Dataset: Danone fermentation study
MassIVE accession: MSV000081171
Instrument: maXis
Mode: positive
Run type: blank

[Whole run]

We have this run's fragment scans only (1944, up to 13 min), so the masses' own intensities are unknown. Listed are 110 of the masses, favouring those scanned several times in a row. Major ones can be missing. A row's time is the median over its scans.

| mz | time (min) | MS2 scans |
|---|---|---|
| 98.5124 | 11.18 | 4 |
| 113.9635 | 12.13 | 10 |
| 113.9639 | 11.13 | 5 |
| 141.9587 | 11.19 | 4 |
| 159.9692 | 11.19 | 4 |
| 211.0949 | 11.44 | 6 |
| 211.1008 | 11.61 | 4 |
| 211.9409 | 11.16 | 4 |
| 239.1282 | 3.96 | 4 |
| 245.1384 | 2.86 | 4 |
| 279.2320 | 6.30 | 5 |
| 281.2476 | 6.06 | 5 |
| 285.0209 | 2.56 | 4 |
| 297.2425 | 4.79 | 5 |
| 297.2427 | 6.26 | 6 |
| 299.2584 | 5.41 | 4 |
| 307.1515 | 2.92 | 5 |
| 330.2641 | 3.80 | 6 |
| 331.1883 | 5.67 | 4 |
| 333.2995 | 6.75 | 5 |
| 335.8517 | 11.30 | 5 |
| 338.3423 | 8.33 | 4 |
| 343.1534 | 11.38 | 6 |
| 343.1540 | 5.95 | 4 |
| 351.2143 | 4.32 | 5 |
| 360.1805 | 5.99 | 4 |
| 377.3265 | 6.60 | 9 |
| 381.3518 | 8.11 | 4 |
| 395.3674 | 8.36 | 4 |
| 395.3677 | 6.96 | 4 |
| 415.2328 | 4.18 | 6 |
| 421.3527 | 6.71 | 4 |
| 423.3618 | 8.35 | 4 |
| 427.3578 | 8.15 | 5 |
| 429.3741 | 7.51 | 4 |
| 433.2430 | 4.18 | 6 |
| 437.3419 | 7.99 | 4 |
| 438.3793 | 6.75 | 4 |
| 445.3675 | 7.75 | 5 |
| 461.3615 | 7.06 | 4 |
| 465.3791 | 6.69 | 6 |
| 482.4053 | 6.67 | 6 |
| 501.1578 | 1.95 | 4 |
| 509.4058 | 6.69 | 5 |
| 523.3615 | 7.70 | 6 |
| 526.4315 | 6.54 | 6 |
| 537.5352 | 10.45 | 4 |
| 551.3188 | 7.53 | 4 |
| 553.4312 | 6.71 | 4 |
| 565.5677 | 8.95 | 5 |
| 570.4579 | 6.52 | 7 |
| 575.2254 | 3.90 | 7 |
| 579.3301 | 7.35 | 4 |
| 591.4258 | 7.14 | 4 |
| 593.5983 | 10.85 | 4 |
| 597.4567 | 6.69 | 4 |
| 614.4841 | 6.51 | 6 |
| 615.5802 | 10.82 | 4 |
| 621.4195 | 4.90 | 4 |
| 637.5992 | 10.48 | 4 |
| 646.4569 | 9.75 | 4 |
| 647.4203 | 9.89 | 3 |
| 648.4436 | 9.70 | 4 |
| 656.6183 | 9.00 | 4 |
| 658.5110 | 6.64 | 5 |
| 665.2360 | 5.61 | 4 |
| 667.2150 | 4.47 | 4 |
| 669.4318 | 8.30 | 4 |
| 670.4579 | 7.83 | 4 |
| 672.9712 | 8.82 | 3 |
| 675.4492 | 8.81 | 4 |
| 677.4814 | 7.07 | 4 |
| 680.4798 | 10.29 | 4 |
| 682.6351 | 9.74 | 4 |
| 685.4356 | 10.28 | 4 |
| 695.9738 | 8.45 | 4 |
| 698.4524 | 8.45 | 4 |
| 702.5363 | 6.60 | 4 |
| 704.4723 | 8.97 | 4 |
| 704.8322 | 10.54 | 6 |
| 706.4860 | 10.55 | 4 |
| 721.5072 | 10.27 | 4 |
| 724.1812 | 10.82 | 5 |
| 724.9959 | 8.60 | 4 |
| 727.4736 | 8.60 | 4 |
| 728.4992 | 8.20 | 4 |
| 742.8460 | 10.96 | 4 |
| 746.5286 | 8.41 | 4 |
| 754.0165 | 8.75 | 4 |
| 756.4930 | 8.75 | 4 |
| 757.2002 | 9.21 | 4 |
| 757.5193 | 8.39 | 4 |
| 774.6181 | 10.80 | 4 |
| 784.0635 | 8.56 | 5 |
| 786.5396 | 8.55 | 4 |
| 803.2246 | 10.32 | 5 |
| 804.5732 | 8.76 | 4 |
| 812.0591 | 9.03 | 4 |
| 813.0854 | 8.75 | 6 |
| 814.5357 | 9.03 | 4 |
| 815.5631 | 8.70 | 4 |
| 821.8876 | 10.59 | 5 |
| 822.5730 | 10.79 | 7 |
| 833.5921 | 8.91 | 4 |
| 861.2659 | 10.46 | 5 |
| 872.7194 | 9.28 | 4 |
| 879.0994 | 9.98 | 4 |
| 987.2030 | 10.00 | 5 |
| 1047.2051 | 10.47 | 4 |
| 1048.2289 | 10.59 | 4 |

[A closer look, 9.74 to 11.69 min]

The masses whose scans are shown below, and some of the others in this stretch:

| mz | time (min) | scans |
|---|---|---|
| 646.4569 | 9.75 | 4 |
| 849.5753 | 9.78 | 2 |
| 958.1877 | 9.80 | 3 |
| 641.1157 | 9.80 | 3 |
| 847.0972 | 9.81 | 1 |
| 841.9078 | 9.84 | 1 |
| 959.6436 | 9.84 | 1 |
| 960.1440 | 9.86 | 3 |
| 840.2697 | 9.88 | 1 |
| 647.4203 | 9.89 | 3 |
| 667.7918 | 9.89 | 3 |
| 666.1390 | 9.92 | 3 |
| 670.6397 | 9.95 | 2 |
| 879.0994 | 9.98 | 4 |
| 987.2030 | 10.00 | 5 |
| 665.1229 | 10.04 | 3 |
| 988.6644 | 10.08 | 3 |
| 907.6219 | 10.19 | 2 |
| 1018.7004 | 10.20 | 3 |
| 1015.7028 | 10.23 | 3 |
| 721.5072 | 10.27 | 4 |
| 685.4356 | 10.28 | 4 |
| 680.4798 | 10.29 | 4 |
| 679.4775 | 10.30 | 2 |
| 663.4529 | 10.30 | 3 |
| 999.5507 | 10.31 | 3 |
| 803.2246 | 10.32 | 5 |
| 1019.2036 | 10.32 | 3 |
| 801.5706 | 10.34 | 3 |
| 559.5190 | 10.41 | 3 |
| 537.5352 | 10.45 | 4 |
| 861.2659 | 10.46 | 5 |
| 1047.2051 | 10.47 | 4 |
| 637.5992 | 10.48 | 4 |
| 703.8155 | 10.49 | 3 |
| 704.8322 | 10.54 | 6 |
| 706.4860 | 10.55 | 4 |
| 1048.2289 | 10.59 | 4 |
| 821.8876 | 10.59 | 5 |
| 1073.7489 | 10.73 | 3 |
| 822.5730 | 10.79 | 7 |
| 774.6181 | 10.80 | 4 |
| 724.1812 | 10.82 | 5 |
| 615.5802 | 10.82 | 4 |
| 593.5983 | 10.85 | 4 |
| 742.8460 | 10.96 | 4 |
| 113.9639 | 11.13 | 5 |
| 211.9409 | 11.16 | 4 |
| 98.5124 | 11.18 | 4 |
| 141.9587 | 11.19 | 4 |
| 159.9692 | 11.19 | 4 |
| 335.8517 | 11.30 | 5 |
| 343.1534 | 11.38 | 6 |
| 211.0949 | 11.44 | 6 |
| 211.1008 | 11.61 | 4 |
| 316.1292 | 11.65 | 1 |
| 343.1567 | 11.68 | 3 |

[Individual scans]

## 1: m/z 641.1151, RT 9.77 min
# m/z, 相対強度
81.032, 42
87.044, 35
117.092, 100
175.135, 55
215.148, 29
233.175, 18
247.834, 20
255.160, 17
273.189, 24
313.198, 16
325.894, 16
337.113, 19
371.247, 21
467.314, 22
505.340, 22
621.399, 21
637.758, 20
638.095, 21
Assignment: Best ion formula, uncertain: C30H25O16+. This scan alone may not settle the call. Much of the strong signal is not assigned to this ion.

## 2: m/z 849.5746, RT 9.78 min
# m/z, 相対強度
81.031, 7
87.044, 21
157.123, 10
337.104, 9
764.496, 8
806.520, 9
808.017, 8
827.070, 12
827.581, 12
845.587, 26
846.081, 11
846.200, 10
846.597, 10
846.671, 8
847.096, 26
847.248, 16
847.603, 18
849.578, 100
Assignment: Small ions: 157.123 C9H17O2+, 87.044 C4H7O2+.

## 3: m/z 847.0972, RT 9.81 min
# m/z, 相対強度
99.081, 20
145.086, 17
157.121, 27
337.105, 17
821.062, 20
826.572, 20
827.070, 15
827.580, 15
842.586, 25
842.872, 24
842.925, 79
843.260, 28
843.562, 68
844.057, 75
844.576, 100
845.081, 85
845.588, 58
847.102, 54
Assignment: Small ions: 145.086 C7H13O3+, 99.081 C6H11O+.

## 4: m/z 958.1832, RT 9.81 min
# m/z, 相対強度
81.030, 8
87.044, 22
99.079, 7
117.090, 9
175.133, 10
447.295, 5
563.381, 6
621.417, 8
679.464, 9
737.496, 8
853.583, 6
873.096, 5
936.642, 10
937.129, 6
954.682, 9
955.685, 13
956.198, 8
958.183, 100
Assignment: Small ions: 87.044 C4H7O2+.

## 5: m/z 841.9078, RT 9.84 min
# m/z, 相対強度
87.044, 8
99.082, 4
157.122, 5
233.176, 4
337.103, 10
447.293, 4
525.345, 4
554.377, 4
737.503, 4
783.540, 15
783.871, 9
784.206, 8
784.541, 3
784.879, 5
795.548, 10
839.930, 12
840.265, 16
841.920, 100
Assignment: Small ions: 157.122 C9H17O2+, 87.044 C4H7O2+.

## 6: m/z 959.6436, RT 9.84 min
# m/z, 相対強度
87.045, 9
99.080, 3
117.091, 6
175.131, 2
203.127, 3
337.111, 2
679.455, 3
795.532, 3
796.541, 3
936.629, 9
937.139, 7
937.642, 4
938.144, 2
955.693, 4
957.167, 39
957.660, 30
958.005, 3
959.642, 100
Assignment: Small ions: 117.091 C6H13O2+, 87.045 C4H7O2+.

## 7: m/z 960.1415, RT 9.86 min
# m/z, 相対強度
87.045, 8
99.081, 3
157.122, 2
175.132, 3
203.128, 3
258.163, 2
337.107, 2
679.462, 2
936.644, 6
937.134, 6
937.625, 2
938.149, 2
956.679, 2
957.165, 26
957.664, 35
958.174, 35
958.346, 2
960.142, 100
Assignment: Small ions: 157.122 C9H17O2+, 99.081 C6H11O+, 87.045 C4H7O2+.

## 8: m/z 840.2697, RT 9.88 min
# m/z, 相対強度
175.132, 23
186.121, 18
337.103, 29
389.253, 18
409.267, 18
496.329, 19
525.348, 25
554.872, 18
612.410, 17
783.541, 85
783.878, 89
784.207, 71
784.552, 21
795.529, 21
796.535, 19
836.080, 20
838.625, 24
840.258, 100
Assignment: Mass differences fit C4H8 to 784.207.

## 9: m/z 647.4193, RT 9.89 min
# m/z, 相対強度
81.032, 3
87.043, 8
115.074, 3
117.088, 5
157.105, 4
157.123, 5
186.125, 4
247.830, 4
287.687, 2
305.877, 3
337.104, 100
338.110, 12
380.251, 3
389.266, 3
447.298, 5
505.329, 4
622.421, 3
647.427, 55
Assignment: Small ions: 157.123 C9H17O2+, 87.043 C4H7O2+.

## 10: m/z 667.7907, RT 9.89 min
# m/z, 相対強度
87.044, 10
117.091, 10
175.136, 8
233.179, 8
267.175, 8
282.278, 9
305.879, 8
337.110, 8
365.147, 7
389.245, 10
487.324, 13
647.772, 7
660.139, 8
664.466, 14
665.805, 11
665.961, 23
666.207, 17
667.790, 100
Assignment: Reads as inorganic or metal-containing ion. This scan alone may not settle the call.

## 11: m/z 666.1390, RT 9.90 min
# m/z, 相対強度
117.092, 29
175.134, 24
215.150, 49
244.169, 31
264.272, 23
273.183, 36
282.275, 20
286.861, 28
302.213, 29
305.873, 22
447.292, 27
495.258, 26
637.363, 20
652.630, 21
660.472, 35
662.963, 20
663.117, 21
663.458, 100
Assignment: Reads as inorganic or metal-containing ion. This scan alone may not settle the call.

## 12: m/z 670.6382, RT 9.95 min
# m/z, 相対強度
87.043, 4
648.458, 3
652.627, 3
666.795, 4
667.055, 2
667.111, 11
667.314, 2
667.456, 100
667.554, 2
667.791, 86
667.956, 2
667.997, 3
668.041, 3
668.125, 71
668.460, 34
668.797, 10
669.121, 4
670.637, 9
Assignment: Best ion formula, uncertain: C41H84NO5+. Much of the strong signal is not assigned to this ion.

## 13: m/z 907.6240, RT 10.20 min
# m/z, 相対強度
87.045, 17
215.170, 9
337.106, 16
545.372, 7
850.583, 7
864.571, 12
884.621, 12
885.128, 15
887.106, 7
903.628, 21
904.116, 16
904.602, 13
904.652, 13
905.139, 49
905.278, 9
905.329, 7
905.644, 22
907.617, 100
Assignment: Small ions: 87.045 C4H7O2+.

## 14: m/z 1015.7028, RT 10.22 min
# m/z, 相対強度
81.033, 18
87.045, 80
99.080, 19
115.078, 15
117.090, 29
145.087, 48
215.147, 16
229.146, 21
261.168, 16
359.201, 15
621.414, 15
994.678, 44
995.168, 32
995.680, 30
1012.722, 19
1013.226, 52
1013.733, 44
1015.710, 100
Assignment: Small ions: 145.087 C7H13O3+, 87.045 C4H7O2+.

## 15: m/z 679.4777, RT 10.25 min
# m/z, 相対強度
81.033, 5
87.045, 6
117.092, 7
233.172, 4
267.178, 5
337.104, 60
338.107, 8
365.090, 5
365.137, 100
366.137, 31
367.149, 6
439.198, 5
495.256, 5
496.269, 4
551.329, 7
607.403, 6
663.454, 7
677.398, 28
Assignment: Small ions: 117.092 C6H13O2+, 87.045 C4H7O2+.

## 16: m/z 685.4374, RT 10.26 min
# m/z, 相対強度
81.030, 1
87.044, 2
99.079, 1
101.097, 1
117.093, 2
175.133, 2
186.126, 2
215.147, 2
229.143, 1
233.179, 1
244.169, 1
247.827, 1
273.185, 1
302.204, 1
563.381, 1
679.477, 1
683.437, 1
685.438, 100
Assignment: Best ion formula, uncertain: C42H63NaO4P+. This ion alone may not settle the call.

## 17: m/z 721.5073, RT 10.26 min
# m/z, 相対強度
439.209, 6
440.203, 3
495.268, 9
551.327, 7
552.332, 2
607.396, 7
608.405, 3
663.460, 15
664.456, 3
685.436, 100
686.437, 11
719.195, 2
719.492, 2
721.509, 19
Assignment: Best ion formula, uncertain: C44H70N2O4P+. This ion alone may not settle the call. Much of the strong signal is not assigned to this ion.

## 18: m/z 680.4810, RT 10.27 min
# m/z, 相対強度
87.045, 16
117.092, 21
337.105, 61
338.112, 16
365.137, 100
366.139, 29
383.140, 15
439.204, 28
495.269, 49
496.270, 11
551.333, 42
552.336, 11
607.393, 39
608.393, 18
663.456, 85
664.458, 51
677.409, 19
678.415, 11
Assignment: Best ion formula, uncertain: C42H67NO4P+.

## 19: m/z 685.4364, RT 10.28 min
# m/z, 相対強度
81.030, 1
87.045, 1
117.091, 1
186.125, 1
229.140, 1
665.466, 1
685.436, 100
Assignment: Best ion formula, uncertain: C42H63NaO4P+. This ion alone may not settle the call.

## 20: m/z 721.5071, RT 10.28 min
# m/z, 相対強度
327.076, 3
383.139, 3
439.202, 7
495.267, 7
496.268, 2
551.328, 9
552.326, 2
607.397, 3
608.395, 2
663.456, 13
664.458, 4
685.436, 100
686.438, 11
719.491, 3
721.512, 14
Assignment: Best ion formula, uncertain: C44H70N2O4P+. This ion alone may not settle the call. Much of the strong signal is not assigned to this ion.

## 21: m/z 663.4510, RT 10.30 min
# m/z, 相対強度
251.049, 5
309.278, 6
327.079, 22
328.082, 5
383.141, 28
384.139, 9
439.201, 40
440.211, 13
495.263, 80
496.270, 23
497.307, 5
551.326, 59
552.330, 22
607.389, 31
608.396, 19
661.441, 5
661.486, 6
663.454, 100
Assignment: C42H63O4P, seen as [M+H]+. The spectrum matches Tris(2,4-di-tert-butylphenyl)phosphate, CC(C)(C)c1ccc(OP(=O)(Oc2ccc(C(C)(C)C)cc2C(C)(C)C)Oc2ccc(C(C)(C)C)cc2C(C)(C)C)c(C(C)(C)C)c1 (MSI level 2).
Peaks: 663.454: C42H64O4P+ precursor | 608.396: C38H57O4P+• | 607.389: C38H56O4P+ | 551.326: C34H48O4P+ | 440.211: C26H33O4P+• | 439.201: C26H32O4P+ | 383.141: C22H24O4P+

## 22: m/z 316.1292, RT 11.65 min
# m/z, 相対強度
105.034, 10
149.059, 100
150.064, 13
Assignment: Formula only (level 4): C16H17N3O4, [M+H]+.
Peaks: 149.059: C9H9O2+ | 105.034: C7H5O+

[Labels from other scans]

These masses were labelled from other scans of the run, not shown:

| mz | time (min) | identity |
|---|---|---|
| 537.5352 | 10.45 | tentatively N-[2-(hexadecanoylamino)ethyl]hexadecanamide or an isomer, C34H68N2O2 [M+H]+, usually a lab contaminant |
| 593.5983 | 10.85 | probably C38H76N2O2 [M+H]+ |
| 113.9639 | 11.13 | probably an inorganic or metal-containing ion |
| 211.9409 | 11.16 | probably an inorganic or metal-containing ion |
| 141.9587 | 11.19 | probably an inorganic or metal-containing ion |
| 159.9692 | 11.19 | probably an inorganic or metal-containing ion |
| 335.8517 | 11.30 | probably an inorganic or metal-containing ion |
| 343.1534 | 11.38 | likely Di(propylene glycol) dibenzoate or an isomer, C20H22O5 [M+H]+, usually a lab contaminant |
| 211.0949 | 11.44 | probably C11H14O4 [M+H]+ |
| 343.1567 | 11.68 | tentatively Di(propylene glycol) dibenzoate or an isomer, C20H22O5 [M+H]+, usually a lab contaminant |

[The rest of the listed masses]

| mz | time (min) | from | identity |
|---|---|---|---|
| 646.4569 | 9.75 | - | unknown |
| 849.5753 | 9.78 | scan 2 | unknown |
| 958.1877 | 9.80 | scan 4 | unknown |
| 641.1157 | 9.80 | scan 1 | tentatively C30H25O16+ (the spectrum may be mixed) |
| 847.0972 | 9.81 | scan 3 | unknown |
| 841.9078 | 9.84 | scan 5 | unknown |
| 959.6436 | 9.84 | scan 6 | unknown |
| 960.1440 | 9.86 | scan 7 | unknown |
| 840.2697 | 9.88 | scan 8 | unknown |
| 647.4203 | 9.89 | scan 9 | unknown |
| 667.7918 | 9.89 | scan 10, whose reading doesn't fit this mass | unknown |
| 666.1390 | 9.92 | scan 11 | probably an inorganic or metal-containing ion |
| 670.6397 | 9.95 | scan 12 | tentatively C41H84NO5+ (the spectrum may be mixed) |
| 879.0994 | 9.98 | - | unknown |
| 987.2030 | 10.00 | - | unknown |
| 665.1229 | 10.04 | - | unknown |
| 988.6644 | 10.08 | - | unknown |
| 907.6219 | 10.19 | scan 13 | unknown |
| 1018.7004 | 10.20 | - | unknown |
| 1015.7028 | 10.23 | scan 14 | unknown |
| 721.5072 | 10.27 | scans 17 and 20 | tentatively C44H70N2O4P+ (the spectrum may be mixed) |
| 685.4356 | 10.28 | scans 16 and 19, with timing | probably [M+Na]+ of the molecule that gives 663.4529 (putatively Tris(2,4-di-tert-butylphenyl)phosphate), usually a lab contaminant |
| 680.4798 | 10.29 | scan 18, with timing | probably [M+NH4]+ of the molecule that gives 663.4529 (putatively Tris(2,4-di-tert-butylphenyl)phosphate), usually a lab contaminant |
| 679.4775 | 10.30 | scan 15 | unknown |
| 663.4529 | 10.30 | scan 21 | putatively Tris(2,4-di-tert-butylphenyl)phosphate, C42H63O4P [M+H]+, usually a lab contaminant |
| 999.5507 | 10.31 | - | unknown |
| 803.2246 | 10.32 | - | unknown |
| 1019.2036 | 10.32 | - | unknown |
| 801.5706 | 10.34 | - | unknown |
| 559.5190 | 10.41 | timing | probably [M+Na]+ of the molecule that gives 537.5352 (tentatively N-[2-(hexadecanoylamino)ethyl]hexadecanamide or an isomer), usually a lab contaminant |
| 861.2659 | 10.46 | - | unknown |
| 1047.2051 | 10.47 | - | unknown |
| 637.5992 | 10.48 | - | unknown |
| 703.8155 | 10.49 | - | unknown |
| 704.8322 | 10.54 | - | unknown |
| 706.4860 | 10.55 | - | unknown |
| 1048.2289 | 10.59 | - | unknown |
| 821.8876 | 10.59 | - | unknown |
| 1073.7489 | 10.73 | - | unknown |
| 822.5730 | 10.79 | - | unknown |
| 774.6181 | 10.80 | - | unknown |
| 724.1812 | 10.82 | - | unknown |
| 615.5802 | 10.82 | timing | probably [M+Na]+ of the molecule that gives 593.5983 (C38H76N2O2) |
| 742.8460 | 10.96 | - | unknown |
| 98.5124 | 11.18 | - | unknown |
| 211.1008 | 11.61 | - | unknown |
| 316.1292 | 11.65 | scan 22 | probably C16H17N3O4 [M+H]+ |

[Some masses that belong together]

- At 10.30 min, 3 masses probably come from one molecule, putatively Tris(2,4-di-tert-butylphenyl)phosphate (C42H63O4P), usually a lab contaminant: 663.4529 [M+H]+, 685.4356 [M+Na]+ and 680.4798 [M+NH4]+.
- At 10.45 min, 2 masses probably come from one molecule, tentatively N-[2-(hexadecanoylamino)ethyl]hexadecanamide or an isomer (C34H68N2O2), usually a lab contaminant: 537.5352 [M+H]+ and 559.5190 [M+Na]+.
- At 10.85 min, 2 masses probably come from one molecule, C38H76N2O2: 593.5983 [M+H]+ and 615.5802 [M+Na]+.